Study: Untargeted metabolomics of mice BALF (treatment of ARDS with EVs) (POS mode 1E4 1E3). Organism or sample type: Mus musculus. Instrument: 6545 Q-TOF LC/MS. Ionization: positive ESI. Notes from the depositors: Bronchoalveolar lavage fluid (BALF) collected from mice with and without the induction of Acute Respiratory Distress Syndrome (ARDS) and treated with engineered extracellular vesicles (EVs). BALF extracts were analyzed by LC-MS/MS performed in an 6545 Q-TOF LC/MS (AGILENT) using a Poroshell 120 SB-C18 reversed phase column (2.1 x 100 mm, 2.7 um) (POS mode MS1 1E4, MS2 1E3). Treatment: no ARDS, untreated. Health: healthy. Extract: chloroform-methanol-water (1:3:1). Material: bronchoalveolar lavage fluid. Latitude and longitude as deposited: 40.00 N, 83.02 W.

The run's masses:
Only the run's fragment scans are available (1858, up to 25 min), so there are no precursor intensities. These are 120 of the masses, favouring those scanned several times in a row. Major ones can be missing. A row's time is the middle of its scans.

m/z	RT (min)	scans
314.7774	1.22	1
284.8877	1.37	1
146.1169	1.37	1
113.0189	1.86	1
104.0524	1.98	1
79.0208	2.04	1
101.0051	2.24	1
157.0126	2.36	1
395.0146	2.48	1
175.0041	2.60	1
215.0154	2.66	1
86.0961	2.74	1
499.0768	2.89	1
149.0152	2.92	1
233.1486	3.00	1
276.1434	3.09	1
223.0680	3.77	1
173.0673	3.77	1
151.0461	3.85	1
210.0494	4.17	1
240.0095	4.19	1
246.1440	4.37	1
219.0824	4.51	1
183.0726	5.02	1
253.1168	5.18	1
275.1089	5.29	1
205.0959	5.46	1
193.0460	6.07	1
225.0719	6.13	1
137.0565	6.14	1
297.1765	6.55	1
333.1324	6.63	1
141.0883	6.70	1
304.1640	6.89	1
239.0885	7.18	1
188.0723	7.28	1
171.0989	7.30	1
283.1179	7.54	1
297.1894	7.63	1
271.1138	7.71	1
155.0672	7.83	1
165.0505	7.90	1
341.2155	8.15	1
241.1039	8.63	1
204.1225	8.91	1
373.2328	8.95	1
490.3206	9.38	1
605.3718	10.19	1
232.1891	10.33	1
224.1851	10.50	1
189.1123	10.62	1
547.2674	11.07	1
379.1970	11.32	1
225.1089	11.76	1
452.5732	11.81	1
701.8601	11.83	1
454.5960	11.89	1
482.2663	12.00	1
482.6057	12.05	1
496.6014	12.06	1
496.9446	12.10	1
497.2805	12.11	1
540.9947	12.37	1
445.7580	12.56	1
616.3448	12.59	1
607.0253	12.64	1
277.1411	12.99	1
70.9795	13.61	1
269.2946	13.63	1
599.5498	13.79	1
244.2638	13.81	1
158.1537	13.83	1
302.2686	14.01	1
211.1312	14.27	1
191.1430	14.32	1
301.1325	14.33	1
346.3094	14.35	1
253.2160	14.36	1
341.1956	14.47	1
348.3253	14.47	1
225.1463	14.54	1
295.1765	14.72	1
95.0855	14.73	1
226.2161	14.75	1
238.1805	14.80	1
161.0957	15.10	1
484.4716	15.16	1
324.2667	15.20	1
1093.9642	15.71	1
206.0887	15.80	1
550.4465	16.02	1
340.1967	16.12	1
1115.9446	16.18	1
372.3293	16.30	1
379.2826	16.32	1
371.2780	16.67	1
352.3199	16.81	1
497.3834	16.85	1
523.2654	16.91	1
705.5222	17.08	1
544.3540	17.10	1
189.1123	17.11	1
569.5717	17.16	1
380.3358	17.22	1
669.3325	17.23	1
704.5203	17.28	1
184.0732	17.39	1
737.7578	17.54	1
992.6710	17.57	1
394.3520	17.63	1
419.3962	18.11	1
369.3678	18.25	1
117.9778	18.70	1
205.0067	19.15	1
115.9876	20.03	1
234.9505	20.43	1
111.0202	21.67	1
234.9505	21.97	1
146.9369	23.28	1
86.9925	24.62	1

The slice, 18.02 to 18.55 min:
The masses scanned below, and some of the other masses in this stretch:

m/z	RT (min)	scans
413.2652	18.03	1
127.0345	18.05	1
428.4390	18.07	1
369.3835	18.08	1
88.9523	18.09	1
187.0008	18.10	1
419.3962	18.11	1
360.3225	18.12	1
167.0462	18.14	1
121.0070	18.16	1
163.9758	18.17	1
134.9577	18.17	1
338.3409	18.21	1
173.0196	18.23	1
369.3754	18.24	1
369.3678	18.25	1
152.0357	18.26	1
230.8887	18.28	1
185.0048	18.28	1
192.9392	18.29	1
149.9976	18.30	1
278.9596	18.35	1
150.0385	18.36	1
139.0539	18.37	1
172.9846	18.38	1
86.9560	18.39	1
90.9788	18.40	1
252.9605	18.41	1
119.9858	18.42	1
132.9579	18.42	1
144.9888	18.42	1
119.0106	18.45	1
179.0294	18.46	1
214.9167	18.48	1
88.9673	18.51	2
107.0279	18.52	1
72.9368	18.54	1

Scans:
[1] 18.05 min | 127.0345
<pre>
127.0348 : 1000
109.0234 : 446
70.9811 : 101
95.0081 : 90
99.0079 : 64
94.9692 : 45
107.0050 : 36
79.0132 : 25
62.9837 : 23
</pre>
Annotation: Mass differences fit H2O to 109.0234, CH4O to 95.0081.

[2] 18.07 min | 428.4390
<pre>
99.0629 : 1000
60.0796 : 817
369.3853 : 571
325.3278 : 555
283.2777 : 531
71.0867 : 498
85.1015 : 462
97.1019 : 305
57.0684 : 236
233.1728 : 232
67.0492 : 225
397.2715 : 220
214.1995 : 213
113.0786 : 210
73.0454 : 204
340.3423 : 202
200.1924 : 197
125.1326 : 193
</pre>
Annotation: Not annotated.

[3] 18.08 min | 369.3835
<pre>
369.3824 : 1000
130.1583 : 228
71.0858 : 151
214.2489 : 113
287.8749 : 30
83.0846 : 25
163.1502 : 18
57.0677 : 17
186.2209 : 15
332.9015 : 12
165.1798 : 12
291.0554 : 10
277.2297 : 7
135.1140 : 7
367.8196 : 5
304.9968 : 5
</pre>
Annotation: Ion C23H49N2O+, likely [M+H]+ of C23H48N2O; structure open. A better scan would help confirm this. Estimated probability 0.71.
Fragment ions:
  71.0858 C5H11+
  83.0846 C6H11+
  130.1583 C8H20N+
  186.2209 C12H28N+
  369.3824 precursor

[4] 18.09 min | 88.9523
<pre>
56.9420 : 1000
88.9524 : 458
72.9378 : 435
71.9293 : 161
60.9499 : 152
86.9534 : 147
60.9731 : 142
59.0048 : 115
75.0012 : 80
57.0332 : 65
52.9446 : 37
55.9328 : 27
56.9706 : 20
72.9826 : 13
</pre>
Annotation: Likely inorganic or metal-containing ion. Estimated probability 0.80.

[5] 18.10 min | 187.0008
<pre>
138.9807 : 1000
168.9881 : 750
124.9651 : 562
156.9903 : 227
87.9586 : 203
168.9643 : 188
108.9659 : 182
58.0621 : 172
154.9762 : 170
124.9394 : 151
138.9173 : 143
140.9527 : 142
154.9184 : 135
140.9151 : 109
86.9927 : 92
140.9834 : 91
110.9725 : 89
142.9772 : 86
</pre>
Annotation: Tentative composition C5H4ClN4O2+.

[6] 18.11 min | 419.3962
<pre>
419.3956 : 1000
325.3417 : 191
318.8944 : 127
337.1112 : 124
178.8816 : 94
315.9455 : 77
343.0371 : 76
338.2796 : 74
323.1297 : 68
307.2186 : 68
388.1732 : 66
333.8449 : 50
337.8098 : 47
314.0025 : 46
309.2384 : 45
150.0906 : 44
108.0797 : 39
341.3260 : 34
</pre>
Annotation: The ion is C25H52N2NaO+. Another ion of the same compound would help confirm this.

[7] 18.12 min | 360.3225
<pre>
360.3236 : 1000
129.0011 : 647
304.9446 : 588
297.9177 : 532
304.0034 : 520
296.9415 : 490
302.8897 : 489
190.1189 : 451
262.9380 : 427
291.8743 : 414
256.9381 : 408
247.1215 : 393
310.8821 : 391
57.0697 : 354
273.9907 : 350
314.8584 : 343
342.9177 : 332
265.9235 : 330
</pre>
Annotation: The ion is C22H43NNaO+. Another ion of the same compound would help confirm this. Much of the strong signal is not assigned to this ion.

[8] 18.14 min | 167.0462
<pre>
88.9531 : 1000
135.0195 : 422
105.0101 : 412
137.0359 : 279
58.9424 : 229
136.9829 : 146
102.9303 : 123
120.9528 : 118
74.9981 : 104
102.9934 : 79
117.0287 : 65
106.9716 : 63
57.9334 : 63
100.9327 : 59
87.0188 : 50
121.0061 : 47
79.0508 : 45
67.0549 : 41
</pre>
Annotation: Mass differences fit CH2O to 137.0359, CH4O to 135.0195.

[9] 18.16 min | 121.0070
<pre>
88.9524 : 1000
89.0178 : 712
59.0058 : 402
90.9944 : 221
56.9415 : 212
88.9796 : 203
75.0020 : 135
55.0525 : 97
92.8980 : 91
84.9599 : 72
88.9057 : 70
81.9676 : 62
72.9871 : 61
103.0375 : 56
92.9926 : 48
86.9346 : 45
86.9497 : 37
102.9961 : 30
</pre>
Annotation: Mass differences fit CH2O2 to 75.0020.

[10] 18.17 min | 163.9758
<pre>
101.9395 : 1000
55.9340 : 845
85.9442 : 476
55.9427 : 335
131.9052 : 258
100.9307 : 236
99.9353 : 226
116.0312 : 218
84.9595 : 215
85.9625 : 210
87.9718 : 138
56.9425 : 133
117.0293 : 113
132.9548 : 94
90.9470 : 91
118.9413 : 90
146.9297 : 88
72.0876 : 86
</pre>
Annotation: Likely inorganic or metal-containing ion. A better scan would help confirm this. Estimated probability 0.78.

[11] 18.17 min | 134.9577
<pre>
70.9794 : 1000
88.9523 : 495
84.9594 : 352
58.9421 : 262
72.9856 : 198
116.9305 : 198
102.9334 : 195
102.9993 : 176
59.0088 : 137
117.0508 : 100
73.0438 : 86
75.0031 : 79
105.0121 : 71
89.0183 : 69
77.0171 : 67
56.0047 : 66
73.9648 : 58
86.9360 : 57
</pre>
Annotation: Likely inorganic or metal-containing ion. Estimated probability 0.80.

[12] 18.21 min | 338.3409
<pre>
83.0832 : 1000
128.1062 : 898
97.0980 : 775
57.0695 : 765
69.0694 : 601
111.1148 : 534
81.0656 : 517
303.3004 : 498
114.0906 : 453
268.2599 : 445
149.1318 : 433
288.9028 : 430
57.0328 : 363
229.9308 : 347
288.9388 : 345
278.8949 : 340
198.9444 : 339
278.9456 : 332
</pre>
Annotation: Tentative composition C22H44NO+. Much of the strong signal is not assigned to this ion.

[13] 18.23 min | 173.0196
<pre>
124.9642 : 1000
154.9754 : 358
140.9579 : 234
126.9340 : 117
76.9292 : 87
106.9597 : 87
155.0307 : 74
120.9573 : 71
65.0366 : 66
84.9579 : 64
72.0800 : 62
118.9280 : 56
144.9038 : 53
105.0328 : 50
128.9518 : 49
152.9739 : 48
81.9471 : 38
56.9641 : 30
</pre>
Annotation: Tentative composition C3H10O6P+. A better scan would help confirm this. Estimated probability 0.81.
Fragment ions:
  124.9642 CH2O5P+

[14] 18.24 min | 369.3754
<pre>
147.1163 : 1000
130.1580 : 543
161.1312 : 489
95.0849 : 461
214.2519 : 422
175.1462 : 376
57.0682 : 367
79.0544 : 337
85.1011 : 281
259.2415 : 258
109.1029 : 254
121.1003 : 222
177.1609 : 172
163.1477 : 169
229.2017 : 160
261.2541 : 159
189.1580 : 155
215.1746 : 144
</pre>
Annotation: No annotation.

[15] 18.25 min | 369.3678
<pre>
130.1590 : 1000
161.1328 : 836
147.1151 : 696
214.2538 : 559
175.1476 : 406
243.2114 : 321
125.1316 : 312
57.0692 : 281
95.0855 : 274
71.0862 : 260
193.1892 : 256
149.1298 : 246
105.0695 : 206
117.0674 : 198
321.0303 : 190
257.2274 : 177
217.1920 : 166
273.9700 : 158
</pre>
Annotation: Not annotated.

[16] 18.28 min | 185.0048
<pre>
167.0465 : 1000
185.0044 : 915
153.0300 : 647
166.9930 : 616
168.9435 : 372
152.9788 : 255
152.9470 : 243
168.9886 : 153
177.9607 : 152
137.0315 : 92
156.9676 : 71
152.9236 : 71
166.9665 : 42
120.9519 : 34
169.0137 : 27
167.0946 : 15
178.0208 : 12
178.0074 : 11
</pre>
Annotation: Likely inorganic or metal-containing ion. A better scan would help confirm this. Estimated probability 0.78.

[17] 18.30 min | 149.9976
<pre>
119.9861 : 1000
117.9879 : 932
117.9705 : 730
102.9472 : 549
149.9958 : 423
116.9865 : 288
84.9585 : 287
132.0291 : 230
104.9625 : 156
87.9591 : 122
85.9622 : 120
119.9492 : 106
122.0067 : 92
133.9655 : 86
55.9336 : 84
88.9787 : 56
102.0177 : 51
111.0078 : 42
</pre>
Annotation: Likely inorganic or metal-containing ion. Estimated probability 0.80.

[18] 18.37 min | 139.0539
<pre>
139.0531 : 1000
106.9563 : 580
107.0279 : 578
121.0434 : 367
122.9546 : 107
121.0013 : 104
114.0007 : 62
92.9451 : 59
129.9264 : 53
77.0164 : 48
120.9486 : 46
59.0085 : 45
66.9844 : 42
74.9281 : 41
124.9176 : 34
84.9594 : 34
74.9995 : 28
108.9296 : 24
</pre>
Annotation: Mass differences fit H2O to 121.0434, CH4O to 107.0279.

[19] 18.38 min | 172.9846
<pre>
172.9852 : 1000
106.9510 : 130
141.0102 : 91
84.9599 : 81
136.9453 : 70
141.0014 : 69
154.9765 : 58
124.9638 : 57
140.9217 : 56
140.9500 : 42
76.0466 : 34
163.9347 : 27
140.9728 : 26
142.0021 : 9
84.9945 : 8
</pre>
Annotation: Tentative composition C3H10O2PS2+. A better scan would help confirm this.

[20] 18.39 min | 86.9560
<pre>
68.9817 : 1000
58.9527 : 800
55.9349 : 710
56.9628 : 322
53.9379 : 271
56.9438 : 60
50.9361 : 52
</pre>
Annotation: Likely inorganic or metal-containing ion. Estimated probability 0.80.

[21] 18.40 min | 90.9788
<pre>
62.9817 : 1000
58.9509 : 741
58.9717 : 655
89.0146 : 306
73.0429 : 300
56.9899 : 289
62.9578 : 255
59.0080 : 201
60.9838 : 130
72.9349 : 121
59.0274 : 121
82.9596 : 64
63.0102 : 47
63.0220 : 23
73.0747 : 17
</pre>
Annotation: Likely salt cluster ion. Estimated probability 0.80.

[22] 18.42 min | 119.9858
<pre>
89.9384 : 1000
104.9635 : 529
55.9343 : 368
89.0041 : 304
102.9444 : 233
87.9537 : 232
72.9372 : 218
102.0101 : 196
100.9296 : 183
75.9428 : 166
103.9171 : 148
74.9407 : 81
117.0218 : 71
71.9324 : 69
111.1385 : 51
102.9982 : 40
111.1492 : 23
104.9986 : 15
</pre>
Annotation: Likely inorganic or metal-containing ion. A better scan would help confirm this. Estimated probability 0.74.

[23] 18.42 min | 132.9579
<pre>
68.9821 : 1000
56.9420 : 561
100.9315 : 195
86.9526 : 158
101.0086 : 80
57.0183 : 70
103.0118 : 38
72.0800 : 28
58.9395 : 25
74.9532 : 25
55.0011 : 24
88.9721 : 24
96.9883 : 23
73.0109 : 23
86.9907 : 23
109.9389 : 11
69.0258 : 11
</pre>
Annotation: Likely inorganic or metal-containing ion. Estimated probability 0.80.

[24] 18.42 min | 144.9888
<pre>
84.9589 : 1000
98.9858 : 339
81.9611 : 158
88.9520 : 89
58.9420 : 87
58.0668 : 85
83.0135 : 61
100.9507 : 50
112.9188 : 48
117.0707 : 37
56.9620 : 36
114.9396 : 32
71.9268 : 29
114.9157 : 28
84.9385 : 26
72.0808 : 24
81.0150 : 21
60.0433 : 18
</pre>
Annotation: Likely inorganic or metal-containing ion. Estimated probability 0.80.

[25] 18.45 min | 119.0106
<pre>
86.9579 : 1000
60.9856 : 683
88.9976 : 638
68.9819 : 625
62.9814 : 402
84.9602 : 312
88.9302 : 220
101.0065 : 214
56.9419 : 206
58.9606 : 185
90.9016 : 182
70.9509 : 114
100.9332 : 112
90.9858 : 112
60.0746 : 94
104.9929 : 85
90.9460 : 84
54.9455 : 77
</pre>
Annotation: Likely inorganic or metal-containing ion. Estimated probability 0.80.

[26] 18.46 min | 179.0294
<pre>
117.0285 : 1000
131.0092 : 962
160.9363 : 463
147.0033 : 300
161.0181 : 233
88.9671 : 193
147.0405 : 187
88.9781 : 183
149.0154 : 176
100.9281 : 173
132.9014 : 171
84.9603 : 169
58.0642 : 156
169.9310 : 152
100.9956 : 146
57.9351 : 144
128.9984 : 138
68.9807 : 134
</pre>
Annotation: Tentative composition C4H7N2O6+.

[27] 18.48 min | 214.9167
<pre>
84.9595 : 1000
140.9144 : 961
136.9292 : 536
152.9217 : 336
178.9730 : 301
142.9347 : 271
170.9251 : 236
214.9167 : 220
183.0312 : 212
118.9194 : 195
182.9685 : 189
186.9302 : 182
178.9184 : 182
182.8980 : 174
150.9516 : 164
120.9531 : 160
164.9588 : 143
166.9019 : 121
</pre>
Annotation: Likely inorganic or metal-containing ion. A better scan would help confirm this. Estimated probability 0.78.

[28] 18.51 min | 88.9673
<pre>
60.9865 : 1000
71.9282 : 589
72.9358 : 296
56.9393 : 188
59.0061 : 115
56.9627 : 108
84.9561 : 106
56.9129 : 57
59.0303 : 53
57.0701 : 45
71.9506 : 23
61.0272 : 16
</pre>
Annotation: Likely inorganic or metal-containing ion. Estimated probability 0.80.

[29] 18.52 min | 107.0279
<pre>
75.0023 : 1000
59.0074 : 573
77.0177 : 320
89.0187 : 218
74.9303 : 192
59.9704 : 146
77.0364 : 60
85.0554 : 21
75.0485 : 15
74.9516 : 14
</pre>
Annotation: Mass differences fit CH2O to 77.0177, CH4O to 75.0023.

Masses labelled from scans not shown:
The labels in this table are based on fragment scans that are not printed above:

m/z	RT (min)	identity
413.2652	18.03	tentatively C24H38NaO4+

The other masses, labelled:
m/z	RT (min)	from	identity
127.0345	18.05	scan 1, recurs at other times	unassigned (perhaps background, or a peak's tail)
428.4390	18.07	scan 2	unassigned
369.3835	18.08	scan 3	probably C23H48N2O [M+H]+
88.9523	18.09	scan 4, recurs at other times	probably an inorganic or metal-containing ion (perhaps background, or a peak's tail)
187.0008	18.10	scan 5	tentatively C5H4ClN4O2+
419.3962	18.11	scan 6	probably C25H52N2NaO+
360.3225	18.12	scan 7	probably C22H43NNaO+ (the spectrum may be mixed)
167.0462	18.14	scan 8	unassigned
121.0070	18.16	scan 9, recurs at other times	unassigned (perhaps background, or a peak's tail)
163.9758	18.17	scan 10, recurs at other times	probably an inorganic or metal-containing ion (perhaps background, or a peak's tail)
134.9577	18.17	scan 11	probably an inorganic or metal-containing ion
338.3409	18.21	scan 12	tentatively C22H44NO+ (the spectrum may be mixed)
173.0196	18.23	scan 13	tentatively C3H10O6P+
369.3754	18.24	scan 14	unassigned
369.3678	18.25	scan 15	unassigned
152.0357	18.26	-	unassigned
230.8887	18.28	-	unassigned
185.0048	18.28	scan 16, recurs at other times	probably an inorganic or metal-containing ion (perhaps background, or a peak's tail)
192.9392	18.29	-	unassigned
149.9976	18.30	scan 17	probably an inorganic or metal-containing ion
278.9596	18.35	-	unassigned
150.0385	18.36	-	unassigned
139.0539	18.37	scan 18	unassigned
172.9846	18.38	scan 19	tentatively C3H10O2PS2+
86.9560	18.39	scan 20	probably an inorganic or metal-containing ion
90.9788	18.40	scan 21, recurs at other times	probably a salt cluster ion (perhaps background, or a peak's tail)
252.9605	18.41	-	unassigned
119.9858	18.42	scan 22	probably an inorganic or metal-containing ion
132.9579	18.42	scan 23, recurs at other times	probably an inorganic or metal-containing ion (perhaps background, or a peak's tail)
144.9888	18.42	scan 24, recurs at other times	probably an inorganic or metal-containing ion (perhaps background, or a peak's tail)
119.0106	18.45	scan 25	probably an inorganic or metal-containing ion
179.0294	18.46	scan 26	tentatively C4H7N2O6+
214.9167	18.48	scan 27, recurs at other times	probably an inorganic or metal-containing ion (perhaps background, or a peak's tail)
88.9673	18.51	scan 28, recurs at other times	probably an inorganic or metal-containing ion (perhaps background, or a peak's tail)
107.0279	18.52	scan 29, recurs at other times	unassigned (perhaps background, or a peak's tail)
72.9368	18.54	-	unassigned